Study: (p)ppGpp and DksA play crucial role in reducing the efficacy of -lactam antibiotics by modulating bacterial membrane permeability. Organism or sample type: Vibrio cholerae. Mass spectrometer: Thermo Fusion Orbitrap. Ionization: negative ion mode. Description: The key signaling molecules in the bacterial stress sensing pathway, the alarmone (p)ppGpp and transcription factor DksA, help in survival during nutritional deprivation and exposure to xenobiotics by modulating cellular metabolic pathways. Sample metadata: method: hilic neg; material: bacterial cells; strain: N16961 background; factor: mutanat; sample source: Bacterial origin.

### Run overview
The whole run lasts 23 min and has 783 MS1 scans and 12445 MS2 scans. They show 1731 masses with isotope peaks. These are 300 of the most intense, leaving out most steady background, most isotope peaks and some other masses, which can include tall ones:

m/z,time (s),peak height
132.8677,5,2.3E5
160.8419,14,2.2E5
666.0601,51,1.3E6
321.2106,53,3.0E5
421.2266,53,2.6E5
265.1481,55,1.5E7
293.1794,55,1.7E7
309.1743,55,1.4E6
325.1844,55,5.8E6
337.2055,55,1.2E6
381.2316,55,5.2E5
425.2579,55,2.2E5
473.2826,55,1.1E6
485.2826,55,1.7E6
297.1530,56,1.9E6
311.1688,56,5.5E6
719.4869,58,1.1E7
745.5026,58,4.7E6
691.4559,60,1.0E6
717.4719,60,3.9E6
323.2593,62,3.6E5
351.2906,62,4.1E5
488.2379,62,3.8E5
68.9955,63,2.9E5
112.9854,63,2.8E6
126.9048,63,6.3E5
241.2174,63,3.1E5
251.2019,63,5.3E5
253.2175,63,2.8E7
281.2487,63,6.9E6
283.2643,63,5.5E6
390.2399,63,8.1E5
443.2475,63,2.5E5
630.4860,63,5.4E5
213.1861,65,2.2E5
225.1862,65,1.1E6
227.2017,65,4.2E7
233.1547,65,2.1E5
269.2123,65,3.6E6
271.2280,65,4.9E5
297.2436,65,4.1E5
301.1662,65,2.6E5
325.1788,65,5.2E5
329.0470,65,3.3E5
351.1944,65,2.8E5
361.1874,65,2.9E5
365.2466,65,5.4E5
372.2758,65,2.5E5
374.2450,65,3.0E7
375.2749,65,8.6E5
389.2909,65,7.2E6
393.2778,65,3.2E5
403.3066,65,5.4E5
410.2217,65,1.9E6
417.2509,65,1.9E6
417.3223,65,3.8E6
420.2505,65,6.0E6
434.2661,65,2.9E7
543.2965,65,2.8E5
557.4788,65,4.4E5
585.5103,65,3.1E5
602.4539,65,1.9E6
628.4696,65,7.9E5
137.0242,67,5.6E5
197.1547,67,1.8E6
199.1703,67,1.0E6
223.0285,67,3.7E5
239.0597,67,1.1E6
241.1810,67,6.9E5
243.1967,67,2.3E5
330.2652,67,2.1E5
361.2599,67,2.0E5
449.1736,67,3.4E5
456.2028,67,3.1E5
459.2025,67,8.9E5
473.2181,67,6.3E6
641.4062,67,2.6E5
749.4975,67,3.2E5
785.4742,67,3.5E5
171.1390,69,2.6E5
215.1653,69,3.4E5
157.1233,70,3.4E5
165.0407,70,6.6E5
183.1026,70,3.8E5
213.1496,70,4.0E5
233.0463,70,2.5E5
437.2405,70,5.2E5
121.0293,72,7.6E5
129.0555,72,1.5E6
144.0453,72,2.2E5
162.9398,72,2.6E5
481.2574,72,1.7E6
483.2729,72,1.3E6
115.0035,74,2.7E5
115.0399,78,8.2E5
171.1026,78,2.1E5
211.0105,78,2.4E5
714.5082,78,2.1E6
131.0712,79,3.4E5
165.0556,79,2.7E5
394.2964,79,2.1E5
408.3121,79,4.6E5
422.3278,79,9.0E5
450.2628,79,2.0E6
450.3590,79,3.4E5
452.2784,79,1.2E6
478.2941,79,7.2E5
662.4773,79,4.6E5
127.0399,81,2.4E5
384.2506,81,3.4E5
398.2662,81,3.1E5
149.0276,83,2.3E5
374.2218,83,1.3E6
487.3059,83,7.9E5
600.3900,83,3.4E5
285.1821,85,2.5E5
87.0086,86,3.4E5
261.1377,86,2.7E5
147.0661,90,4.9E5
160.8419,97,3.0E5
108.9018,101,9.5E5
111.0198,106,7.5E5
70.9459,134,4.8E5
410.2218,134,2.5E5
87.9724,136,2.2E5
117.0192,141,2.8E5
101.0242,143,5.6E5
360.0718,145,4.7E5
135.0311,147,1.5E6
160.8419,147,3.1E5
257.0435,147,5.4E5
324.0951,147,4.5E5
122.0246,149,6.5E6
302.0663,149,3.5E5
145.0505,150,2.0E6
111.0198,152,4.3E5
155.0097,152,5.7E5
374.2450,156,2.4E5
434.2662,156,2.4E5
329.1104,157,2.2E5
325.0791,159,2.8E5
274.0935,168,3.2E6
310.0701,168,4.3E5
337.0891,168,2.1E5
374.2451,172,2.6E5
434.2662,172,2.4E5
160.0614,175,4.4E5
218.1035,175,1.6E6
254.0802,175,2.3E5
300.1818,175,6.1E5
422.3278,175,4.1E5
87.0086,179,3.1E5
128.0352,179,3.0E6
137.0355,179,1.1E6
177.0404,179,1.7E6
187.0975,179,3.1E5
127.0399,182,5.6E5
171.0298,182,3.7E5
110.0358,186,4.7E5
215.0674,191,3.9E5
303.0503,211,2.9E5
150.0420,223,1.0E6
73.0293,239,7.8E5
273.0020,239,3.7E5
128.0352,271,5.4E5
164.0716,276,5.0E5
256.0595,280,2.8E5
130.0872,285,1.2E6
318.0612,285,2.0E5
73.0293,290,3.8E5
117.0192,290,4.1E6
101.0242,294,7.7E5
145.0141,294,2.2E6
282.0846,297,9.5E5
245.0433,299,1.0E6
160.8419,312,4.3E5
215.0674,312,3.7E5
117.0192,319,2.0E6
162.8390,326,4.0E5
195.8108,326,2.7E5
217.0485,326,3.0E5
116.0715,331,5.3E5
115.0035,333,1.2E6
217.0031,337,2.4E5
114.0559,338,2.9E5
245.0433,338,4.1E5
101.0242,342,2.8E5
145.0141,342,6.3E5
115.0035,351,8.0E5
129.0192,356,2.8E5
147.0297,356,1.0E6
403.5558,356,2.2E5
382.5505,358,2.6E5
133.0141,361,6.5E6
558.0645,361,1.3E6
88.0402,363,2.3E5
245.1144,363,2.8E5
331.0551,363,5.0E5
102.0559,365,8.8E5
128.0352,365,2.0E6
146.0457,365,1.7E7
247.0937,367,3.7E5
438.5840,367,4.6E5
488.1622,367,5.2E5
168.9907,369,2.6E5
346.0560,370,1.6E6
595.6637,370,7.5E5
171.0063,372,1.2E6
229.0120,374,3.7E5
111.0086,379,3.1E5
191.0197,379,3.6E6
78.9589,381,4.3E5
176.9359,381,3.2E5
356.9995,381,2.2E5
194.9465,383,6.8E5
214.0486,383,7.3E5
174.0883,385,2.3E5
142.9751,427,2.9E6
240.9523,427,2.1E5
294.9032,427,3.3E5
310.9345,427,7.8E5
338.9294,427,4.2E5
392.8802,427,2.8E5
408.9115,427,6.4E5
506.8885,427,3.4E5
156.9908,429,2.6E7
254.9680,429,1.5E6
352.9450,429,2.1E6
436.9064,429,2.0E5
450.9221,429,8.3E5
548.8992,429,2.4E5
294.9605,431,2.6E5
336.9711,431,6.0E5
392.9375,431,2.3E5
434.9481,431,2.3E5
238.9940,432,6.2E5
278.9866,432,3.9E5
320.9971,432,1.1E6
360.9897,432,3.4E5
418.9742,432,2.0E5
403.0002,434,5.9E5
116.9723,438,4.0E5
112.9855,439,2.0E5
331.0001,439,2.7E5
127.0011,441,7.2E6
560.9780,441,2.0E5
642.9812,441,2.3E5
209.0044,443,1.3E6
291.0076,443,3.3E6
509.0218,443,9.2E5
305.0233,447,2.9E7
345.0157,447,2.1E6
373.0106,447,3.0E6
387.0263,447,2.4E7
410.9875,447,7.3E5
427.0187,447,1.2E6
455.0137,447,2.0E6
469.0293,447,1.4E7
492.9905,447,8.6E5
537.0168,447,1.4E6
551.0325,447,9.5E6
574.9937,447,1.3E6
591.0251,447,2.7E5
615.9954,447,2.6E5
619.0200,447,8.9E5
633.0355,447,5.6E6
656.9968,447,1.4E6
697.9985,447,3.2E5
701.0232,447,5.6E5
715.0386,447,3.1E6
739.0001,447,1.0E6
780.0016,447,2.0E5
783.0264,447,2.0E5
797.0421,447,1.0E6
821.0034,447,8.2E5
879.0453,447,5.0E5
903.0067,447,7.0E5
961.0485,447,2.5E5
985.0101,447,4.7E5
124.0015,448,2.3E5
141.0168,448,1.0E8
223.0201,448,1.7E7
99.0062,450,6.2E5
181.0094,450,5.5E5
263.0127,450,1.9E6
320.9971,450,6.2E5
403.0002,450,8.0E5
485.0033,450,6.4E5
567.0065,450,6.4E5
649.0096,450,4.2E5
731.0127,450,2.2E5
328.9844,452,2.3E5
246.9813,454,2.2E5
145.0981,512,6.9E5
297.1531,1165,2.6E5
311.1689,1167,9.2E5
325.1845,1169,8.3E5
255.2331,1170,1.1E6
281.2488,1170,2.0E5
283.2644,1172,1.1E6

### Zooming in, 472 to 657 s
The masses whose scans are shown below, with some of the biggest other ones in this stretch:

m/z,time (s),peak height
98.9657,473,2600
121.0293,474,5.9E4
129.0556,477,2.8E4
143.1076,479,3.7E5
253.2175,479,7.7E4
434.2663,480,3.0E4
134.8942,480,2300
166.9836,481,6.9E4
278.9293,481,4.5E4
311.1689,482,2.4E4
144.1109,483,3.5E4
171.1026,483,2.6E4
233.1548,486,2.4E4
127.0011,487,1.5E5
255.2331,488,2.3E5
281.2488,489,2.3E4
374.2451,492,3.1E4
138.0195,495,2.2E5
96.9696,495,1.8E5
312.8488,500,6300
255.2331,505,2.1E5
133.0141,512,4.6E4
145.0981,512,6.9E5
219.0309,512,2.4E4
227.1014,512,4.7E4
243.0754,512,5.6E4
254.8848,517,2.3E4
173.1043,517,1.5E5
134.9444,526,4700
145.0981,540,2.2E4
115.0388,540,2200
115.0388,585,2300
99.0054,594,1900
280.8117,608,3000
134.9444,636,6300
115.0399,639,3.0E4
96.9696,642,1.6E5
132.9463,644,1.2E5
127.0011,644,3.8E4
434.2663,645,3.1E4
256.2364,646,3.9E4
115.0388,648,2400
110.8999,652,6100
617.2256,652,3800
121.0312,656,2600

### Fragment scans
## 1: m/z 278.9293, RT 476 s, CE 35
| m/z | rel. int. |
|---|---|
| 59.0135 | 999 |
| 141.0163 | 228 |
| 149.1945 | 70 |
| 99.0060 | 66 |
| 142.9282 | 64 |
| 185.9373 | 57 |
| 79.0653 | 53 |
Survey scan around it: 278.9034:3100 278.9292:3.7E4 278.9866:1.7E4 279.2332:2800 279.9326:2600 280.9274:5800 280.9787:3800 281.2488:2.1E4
Probably not a sample metabolite as such: salt cluster ion, C4H6O8ClNaK-.

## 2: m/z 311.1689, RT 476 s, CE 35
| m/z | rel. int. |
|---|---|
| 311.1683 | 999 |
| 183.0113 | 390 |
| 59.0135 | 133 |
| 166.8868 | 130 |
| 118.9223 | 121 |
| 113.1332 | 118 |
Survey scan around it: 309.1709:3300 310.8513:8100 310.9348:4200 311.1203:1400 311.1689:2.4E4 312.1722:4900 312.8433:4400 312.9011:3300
Ion C17H27O3S-, likely [M-H]- of C17H28O3S; structure open. Likely class: Benzene and substituted derivatives. This scan alone may not settle the call.
Possible structures for C17H28O3S [M-H]- (probability):
- 0.05 4-undecan-3-ylbenzenesulfonic acid, CCCCCCCCC(CC)c1ccc(S(=O)(=O)O)cc1
- 0.05 C11-LAS, CCCCCCC(CCCC)c1ccc(S(=O)(=O)O)cc1
- 0.03 4-undecan-4-ylbenzenesulfonic acid, CCCCCCCC(CCC)c1ccc(S(=O)(=O)O)cc1 (in silico)
- 0.03 4-undecylbenzenesulfonic acid, CCCCCCCCCCCc1ccc(S(=O)(=O)O)cc1
- 0.84 none of these
Peak formulas, by exact mass:
- 311.1683 C17H27O3S- precursor
- 183.0113 C8H7O3S-
- 113.1332 C8H17-
- 59.0135 C2H3O2-

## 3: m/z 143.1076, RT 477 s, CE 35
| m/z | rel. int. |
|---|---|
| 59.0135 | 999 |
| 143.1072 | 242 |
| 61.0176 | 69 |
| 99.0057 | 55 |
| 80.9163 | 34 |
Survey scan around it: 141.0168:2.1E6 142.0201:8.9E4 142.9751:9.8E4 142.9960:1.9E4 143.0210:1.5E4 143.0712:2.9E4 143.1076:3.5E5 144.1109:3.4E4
Ion C8H15O2-, likely [M-H]- of C8H16O2; structure open. This scan alone may not settle the call.
Possible structures for C8H16O2 [M-H]- (probability):
- 0.27 octanoate, CCCCCCCC(=O)O
- 0.03 Hexyl acetate, CCCCCCOC(C)=O
- 0.70 none of these
Peak formulas, by exact mass:
- 143.1072 C8H15O2- precursor
- 59.0135 C2H3O2-

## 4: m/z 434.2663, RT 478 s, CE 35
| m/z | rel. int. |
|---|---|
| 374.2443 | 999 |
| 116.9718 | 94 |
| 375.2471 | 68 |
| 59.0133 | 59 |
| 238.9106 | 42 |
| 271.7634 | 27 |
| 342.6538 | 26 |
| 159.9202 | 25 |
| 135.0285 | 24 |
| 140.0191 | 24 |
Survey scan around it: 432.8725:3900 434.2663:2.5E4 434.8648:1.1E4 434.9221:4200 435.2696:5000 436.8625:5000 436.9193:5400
Precursor loses C2H4O2 to 374.2443. Ranked ion formulas (unconfirmed): C23H36N3O5-, score 0.31. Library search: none.

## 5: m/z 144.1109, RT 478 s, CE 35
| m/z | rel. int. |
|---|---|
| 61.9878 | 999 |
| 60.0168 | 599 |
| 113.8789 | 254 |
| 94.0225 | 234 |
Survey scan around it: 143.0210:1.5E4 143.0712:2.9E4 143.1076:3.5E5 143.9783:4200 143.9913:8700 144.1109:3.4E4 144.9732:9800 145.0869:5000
Ion formula probably C8H15O2-. The selected precursor is its M+1 isotope peak.

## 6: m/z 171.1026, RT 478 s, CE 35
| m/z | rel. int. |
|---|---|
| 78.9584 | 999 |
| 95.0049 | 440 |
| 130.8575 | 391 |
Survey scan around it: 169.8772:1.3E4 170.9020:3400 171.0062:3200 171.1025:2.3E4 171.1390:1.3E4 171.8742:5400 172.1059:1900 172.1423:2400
Ion formula probably C9H15O3-. Some main peaks are unassigned, so the spectrum may be mixed.

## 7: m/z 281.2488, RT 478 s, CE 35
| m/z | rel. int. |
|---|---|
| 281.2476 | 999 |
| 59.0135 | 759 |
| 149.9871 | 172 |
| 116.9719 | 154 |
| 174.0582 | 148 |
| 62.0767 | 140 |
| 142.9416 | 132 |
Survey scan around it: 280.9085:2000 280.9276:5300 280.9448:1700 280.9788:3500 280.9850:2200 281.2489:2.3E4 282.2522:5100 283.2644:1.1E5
Ion formula probably C18H33O2-. This scan alone may not settle the call.
Possible structures for C18H34O2 [M-H]- (probability):
- 0.07 11E-Hexadecenyl acetate, CCCCC=CCCCCCCCCCCOC(C)=O
- 0.05 7-Hexadecenyl acetate, CCCCCCCCC=CCCCCCCOC(C)=O
- 0.03 9E-hexadecenyl acetate, CCCCCCC=CCCCCCCCCOC(C)=O
- 0.85 none of these
Peak formulas, by exact mass:
- 281.2476 C18H33O2- precursor
- 59.0135 C2H3O2-

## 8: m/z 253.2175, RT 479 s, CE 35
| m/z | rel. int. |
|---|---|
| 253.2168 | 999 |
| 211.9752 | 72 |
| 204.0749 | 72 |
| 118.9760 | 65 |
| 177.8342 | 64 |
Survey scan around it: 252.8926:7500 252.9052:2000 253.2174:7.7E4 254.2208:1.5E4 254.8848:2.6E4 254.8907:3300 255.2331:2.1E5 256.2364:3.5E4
Ion formula probably C16H29O2-. This scan alone may not settle the call.

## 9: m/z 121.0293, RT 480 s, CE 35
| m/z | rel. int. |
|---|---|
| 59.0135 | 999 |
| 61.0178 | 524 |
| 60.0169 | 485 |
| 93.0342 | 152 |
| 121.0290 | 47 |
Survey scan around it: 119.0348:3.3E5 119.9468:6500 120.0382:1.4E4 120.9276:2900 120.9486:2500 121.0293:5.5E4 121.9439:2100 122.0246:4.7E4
Ion C7H5O2-, likely [M-H]- of C7H6O2; structure open.

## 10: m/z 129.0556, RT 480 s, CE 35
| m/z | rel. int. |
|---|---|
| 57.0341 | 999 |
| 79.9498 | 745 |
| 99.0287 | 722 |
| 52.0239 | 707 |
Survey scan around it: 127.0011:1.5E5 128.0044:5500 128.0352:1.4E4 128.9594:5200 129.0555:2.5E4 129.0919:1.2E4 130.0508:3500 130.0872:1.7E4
Ion formula probably C6H9O3-. This scan alone may not settle the call. Some main peaks are unassigned, so the spectrum may be mixed.

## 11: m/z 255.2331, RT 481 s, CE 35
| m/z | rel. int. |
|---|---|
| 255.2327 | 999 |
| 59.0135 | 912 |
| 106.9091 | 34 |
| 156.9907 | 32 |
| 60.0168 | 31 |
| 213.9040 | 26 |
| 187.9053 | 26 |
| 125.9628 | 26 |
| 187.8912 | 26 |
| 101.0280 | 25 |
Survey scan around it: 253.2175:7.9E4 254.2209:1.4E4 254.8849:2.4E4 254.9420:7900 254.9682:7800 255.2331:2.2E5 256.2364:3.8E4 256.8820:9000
Ion C16H31O2-, likely [M-H]- of C16H32O2; structure open. This scan alone may not settle the call.
Possible structures for C16H32O2 [M-H]- (probability):
- 0.12 Tetradecyl acetate, CCCCCCCCCCCCCCOC(C)=O
- 0.03 tetradecan-2-yl acetate, CCCCCCCCCCCCC(C)OC(C)=O
- 0.85 none of these
Peak formulas, by exact mass:
- 255.2327 C16H31O2- precursor
- 59.0135 C2H3O2-

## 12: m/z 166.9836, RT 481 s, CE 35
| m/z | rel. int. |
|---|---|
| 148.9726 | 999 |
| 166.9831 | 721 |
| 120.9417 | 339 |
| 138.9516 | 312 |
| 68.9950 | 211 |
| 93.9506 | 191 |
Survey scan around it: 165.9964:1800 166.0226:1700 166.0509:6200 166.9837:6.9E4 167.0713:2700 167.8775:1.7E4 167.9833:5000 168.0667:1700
Reads as inorganic or metal-containing ion.

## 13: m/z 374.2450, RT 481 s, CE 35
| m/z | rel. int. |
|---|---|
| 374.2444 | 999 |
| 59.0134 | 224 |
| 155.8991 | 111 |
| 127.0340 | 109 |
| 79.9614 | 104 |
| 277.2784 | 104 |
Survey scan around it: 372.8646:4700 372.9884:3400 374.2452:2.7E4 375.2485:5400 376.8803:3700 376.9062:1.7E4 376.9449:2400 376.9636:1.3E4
Ion formula probably C21H32N3O3-. This ion alone may not settle the call.

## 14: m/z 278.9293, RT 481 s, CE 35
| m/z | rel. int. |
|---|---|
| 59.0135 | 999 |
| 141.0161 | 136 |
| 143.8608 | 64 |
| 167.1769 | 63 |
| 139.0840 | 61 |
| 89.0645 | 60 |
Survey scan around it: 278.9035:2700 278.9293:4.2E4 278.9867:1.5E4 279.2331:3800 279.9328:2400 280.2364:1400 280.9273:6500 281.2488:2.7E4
Probably not a sample metabolite as such: salt cluster ion, C4H6O8ClNaK-. This scan alone may not settle the call.

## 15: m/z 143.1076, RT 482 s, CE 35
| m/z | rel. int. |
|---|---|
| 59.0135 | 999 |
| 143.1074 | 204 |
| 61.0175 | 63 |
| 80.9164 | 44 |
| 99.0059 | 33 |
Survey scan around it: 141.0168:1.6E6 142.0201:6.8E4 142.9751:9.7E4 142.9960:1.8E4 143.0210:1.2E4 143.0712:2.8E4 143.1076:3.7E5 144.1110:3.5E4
Ion C8H15O2-, likely [M-H]- of C8H16O2; structure open.
Possible structures for C8H16O2 [M-H]- (probability):
- 0.27 octanoate, CCCCCCCC(=O)O
- 0.06 Hexyl acetate, CCCCCCOC(C)=O
- 0.67 none of these
Peak formulas, by exact mass:
- 143.1074 C8H15O2- precursor
- 59.0135 C2H3O2-

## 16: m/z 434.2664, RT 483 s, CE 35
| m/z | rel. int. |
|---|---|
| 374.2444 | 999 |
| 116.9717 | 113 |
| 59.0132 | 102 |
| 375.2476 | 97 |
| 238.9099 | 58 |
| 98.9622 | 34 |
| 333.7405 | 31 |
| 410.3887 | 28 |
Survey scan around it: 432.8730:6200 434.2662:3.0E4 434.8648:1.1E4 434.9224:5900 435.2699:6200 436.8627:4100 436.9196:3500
Precursor loses C2H4O2 to 374.2444. Ranked ion formulas (unconfirmed): C23H36N3O5-, score 0.37. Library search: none.

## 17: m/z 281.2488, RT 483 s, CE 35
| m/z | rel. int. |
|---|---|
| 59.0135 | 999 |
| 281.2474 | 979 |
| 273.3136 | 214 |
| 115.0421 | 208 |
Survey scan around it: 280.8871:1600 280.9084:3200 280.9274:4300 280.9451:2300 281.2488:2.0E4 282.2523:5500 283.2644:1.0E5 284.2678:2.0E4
Ion C18H33O2-, likely [M-H]- of C18H34O2; structure open.
Possible structures for C18H34O2 [M-H]- (probability):
- 0.09 11E-Hexadecenyl acetate, CCCCC=CCCCCCCCCCCOC(C)=O
- 0.04 7-Hexadecenyl acetate, CCCCCCCCC=CCCCCCCOC(C)=O
- 0.87 none of these
Peak formulas, by exact mass:
- 281.2474 C18H33O2- precursor
- 59.0135 C2H3O2-

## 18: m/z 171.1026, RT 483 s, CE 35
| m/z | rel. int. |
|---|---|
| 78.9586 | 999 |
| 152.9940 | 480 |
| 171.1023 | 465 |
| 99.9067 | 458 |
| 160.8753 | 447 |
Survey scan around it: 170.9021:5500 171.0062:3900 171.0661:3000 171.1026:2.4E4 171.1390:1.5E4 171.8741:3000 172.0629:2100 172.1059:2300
Ion formula probably C9H15O3-. Some main peaks are unassigned, so the spectrum may be mixed. The spectrum may be mixed.

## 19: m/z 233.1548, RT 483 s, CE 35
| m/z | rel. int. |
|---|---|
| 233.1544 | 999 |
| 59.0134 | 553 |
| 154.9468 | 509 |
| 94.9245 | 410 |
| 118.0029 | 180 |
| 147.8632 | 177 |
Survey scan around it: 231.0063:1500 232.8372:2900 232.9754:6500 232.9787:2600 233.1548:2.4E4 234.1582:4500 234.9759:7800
Ion formula probably C15H21O2-.

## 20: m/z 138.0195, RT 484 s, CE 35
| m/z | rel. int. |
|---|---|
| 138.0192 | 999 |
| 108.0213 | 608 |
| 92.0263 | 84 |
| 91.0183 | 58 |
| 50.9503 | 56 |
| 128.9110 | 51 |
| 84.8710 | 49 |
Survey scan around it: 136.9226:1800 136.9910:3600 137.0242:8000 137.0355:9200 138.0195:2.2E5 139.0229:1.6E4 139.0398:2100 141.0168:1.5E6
Ion C6H4NO3-, likely [M-H]- of C6H5NO3; structure open.

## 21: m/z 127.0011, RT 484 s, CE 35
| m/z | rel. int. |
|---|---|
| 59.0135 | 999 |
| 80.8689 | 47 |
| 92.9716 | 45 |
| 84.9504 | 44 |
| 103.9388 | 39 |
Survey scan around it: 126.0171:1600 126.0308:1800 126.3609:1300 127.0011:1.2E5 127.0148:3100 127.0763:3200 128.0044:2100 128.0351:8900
Ion formula probably C3H4NaO4-. This ion alone may not settle the call.
Peak formulas, by exact mass:
- 59.0135 C2H3O2-

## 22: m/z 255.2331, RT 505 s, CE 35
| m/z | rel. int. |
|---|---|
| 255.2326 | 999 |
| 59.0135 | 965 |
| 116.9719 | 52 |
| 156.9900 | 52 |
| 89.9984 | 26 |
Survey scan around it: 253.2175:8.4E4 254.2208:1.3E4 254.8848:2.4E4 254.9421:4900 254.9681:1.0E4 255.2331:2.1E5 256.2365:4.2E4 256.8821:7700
Ion C16H31O2-, likely [M-H]- of C16H32O2; structure open.
Possible structures for C16H32O2 [M-H]- (probability):
- 0.35 Palmitic acid, CCCCCCCCCCCCCCCC(=O)O
- 0.11 Tetradecyl acetate, CCCCCCCCCCCCCCOC(C)=O
- 0.54 none of these
Peak formulas, by exact mass:
- 255.2326 C16H31O2- precursor
- 59.0135 C2H3O2-

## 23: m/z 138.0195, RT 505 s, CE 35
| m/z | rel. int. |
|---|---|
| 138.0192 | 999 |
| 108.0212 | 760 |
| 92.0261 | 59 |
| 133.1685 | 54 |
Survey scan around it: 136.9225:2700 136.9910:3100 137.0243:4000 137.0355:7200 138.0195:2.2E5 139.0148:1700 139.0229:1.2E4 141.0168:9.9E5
Ion C6H4NO3-, likely [M-H]- of C6H5NO3; structure open.

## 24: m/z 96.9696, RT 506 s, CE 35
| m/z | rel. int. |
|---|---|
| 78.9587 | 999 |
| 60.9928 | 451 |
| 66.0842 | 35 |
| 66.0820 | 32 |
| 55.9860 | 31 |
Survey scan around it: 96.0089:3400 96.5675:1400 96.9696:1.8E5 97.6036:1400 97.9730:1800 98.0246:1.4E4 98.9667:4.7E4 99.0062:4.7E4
Ion CH2ClO3-, likely [M-H]- of CH3ClO3; structure open. This scan alone may not settle the call.
Possible structures (probability):
- 0.32 chloromethanetriol, OC(O)(O)Cl as [M-H]-
- 0.06 Carbonic acid, O=C(O)O as [M+Cl]-
- 0.62 none of these
Peak formulas, by exact mass:
- 78.9587 CClO2-
- 60.9928 CHO3-

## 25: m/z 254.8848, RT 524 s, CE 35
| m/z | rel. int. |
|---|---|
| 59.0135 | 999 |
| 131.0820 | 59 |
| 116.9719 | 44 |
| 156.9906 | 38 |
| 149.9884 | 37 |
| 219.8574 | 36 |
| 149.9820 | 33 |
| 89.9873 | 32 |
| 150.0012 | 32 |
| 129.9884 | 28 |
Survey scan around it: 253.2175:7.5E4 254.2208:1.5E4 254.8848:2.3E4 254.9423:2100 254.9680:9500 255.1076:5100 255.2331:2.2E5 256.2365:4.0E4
No formula scored well. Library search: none. The spectrum may be mixed.

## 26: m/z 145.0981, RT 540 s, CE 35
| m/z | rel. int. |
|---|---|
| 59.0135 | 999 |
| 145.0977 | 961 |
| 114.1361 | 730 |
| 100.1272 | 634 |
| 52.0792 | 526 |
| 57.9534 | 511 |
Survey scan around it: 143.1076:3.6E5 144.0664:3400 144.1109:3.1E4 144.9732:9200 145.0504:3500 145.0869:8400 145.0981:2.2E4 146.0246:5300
The ion is C6H13N2O2-. This scan alone may not settle the call. Some main peaks are unassigned, so the spectrum may be mixed. The spectrum may be mixed.

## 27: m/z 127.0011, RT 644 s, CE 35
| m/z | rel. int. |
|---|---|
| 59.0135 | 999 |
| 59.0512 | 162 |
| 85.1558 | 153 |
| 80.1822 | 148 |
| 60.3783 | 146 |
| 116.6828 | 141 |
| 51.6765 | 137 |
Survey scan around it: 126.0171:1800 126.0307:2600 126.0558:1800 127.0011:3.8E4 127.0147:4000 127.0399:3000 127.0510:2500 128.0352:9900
Ion formula probably C3H4NaO4-. This ion alone may not settle the call.
Peak formulas, by exact mass:
- 59.0135 C2H3O2-

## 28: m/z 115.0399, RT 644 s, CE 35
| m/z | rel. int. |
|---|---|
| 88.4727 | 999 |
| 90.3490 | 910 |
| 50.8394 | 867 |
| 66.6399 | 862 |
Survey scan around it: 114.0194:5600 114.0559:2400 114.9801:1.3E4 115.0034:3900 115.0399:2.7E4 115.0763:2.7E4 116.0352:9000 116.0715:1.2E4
The ion is C5H7O3-. This scan alone may not settle the call. Some main peaks are unassigned, so the spectrum may be mixed. The spectrum may be mixed.

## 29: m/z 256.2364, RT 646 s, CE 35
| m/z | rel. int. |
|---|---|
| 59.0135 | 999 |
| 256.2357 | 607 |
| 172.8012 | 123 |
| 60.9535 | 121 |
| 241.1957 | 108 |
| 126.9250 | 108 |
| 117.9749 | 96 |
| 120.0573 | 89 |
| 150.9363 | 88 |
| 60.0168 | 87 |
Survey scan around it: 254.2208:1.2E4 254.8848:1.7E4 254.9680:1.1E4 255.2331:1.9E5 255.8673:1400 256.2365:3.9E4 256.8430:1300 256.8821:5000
The ion is C16H31O2-. The selected precursor is its M+1 isotope peak.

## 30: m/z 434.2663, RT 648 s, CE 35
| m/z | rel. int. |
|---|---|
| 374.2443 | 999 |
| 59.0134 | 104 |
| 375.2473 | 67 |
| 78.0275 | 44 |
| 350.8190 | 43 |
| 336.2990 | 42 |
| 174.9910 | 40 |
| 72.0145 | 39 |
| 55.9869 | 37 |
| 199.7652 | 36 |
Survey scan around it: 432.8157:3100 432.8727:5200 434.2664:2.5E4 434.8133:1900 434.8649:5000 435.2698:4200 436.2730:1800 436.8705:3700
Ion formula probably C23H36N3O5-. This scan alone may not settle the call.
Peak formulas, by exact mass:
- 374.2443 C21H32N3O3-
- 59.0134 C2H3O2-

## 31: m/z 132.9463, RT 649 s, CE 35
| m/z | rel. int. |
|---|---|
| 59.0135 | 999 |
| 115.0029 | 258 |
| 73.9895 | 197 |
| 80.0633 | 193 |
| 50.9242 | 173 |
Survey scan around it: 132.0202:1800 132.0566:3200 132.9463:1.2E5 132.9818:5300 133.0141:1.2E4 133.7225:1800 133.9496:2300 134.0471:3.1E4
No formula scored well. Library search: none.

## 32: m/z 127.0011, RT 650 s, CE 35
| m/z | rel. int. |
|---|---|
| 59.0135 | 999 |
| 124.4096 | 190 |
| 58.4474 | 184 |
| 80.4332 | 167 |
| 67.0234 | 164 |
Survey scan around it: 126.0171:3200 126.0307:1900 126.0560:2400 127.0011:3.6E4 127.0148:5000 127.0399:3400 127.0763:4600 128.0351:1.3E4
Ion formula probably C3H4NaO4-. This ion alone may not settle the call.
Peak formulas, by exact mass:
- 59.0135 C2H3O2-

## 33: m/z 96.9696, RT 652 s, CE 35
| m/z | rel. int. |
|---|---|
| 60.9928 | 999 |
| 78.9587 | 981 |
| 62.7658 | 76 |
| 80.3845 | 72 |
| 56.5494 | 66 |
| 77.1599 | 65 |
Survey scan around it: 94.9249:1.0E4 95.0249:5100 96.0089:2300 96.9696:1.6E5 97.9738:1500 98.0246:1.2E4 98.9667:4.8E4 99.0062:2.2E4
Ion CH2ClO3-, likely [M-H]- of CH3ClO3; structure open. This scan alone may not settle the call.
Possible structures (probability):
- 0.22 chloromethanetriol, OC(O)(O)Cl as [M-H]-
- 0.06 Carbonic acid, O=C(O)O as [M+Cl]-
- 0.72 none of these
Peak formulas, by exact mass:
- 78.9587 CClO2-
- 60.9928 CHO3-

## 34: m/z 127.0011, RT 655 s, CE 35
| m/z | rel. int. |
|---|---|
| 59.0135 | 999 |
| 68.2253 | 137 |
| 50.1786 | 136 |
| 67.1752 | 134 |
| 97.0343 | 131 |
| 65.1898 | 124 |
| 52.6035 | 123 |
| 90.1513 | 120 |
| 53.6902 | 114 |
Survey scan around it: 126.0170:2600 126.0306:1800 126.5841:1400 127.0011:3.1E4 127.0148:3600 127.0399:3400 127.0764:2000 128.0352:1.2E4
Ion formula probably C3H4NaO4-. This ion alone may not settle the call. Some main peaks are unassigned, so the spectrum may be mixed.

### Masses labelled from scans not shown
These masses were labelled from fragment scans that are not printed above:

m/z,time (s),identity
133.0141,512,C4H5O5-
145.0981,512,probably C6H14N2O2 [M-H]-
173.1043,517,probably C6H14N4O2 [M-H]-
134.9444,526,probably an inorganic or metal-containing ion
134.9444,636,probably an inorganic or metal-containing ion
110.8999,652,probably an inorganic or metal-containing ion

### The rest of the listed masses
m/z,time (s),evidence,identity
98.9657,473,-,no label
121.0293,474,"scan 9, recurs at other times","probably C7H6O2 [M-H]- (perhaps background, or a peak's tail)"
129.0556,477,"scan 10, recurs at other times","tentatively C6H9O3- (the spectrum may be mixed) (perhaps background, or a peak's tail)"
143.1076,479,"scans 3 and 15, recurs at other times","probably C8H16O2 [M-H]- (perhaps background, or a peak's tail)"
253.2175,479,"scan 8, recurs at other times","tentatively C16H29O2- (perhaps background, or a peak's tail)"
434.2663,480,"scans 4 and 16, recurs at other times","no label (perhaps background, or a peak's tail)"
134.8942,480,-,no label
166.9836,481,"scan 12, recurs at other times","probably an inorganic or metal-containing ion (perhaps background, or a peak's tail)"
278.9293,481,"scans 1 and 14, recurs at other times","probably a salt cluster ion (perhaps background, or a peak's tail)"
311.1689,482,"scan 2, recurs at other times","probably C17H28O3S [M-H]- (perhaps background, or a peak's tail)"
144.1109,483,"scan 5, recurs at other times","perhaps an isotope peak of C8H15O2- (perhaps background, or a peak's tail)"
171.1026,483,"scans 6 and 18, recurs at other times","tentatively C9H15O3- (the spectrum may be mixed) (perhaps background, or a peak's tail)"
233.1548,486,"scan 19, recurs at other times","tentatively C15H21O2- (perhaps background, or a peak's tail)"
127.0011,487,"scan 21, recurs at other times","tentatively C3H4NaO4- (perhaps background, or a peak's tail)"
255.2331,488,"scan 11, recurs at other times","probably C16H32O2 [M-H]- (perhaps background, or a peak's tail)"
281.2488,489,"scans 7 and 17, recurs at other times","probably C18H34O2 [M-H]- (perhaps background, or a peak's tail)"
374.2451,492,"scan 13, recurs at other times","tentatively C21H32N3O3- (perhaps background, or a peak's tail)"
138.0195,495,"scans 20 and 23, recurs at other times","probably C6H5NO3 [M-H]- (perhaps background, or a peak's tail)"
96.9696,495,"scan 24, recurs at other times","probably CH3ClO3 [M-H]- (perhaps background, or a peak's tail)"
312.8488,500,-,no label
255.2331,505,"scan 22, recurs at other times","probably C16H32O2 [M-H]- (perhaps background, or a peak's tail)"
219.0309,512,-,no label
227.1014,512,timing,probably [M-H+CH3COONa]- of the molecule that gives 145.0981 (C6H14N2O2)
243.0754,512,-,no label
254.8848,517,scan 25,no label
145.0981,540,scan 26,probably C6H13N2O2- (the spectrum may be mixed)
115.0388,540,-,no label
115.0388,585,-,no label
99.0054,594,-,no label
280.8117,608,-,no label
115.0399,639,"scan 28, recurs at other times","probably C5H7O3- (the spectrum may be mixed) (perhaps background, or a peak's tail)"
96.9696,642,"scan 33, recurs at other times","probably CH3ClO3 [M-H]- (perhaps background, or a peak's tail)"
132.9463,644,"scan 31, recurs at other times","no label (perhaps background, or a peak's tail)"
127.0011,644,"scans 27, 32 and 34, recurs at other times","tentatively C3H4NaO4- (perhaps background, or a peak's tail)"
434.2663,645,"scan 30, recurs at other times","tentatively C23H36N3O5- (perhaps background, or a peak's tail)"
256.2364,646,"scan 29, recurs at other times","perhaps an isotope peak of C16H31O2- (perhaps background, or a peak's tail)"
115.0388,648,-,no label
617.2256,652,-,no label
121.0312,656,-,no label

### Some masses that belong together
- At 512 s, 2 masses probably come from one molecule, C6H14N2O2: 145.0981 [M-H]- and 227.1014 [M-H+CH3COONa]-.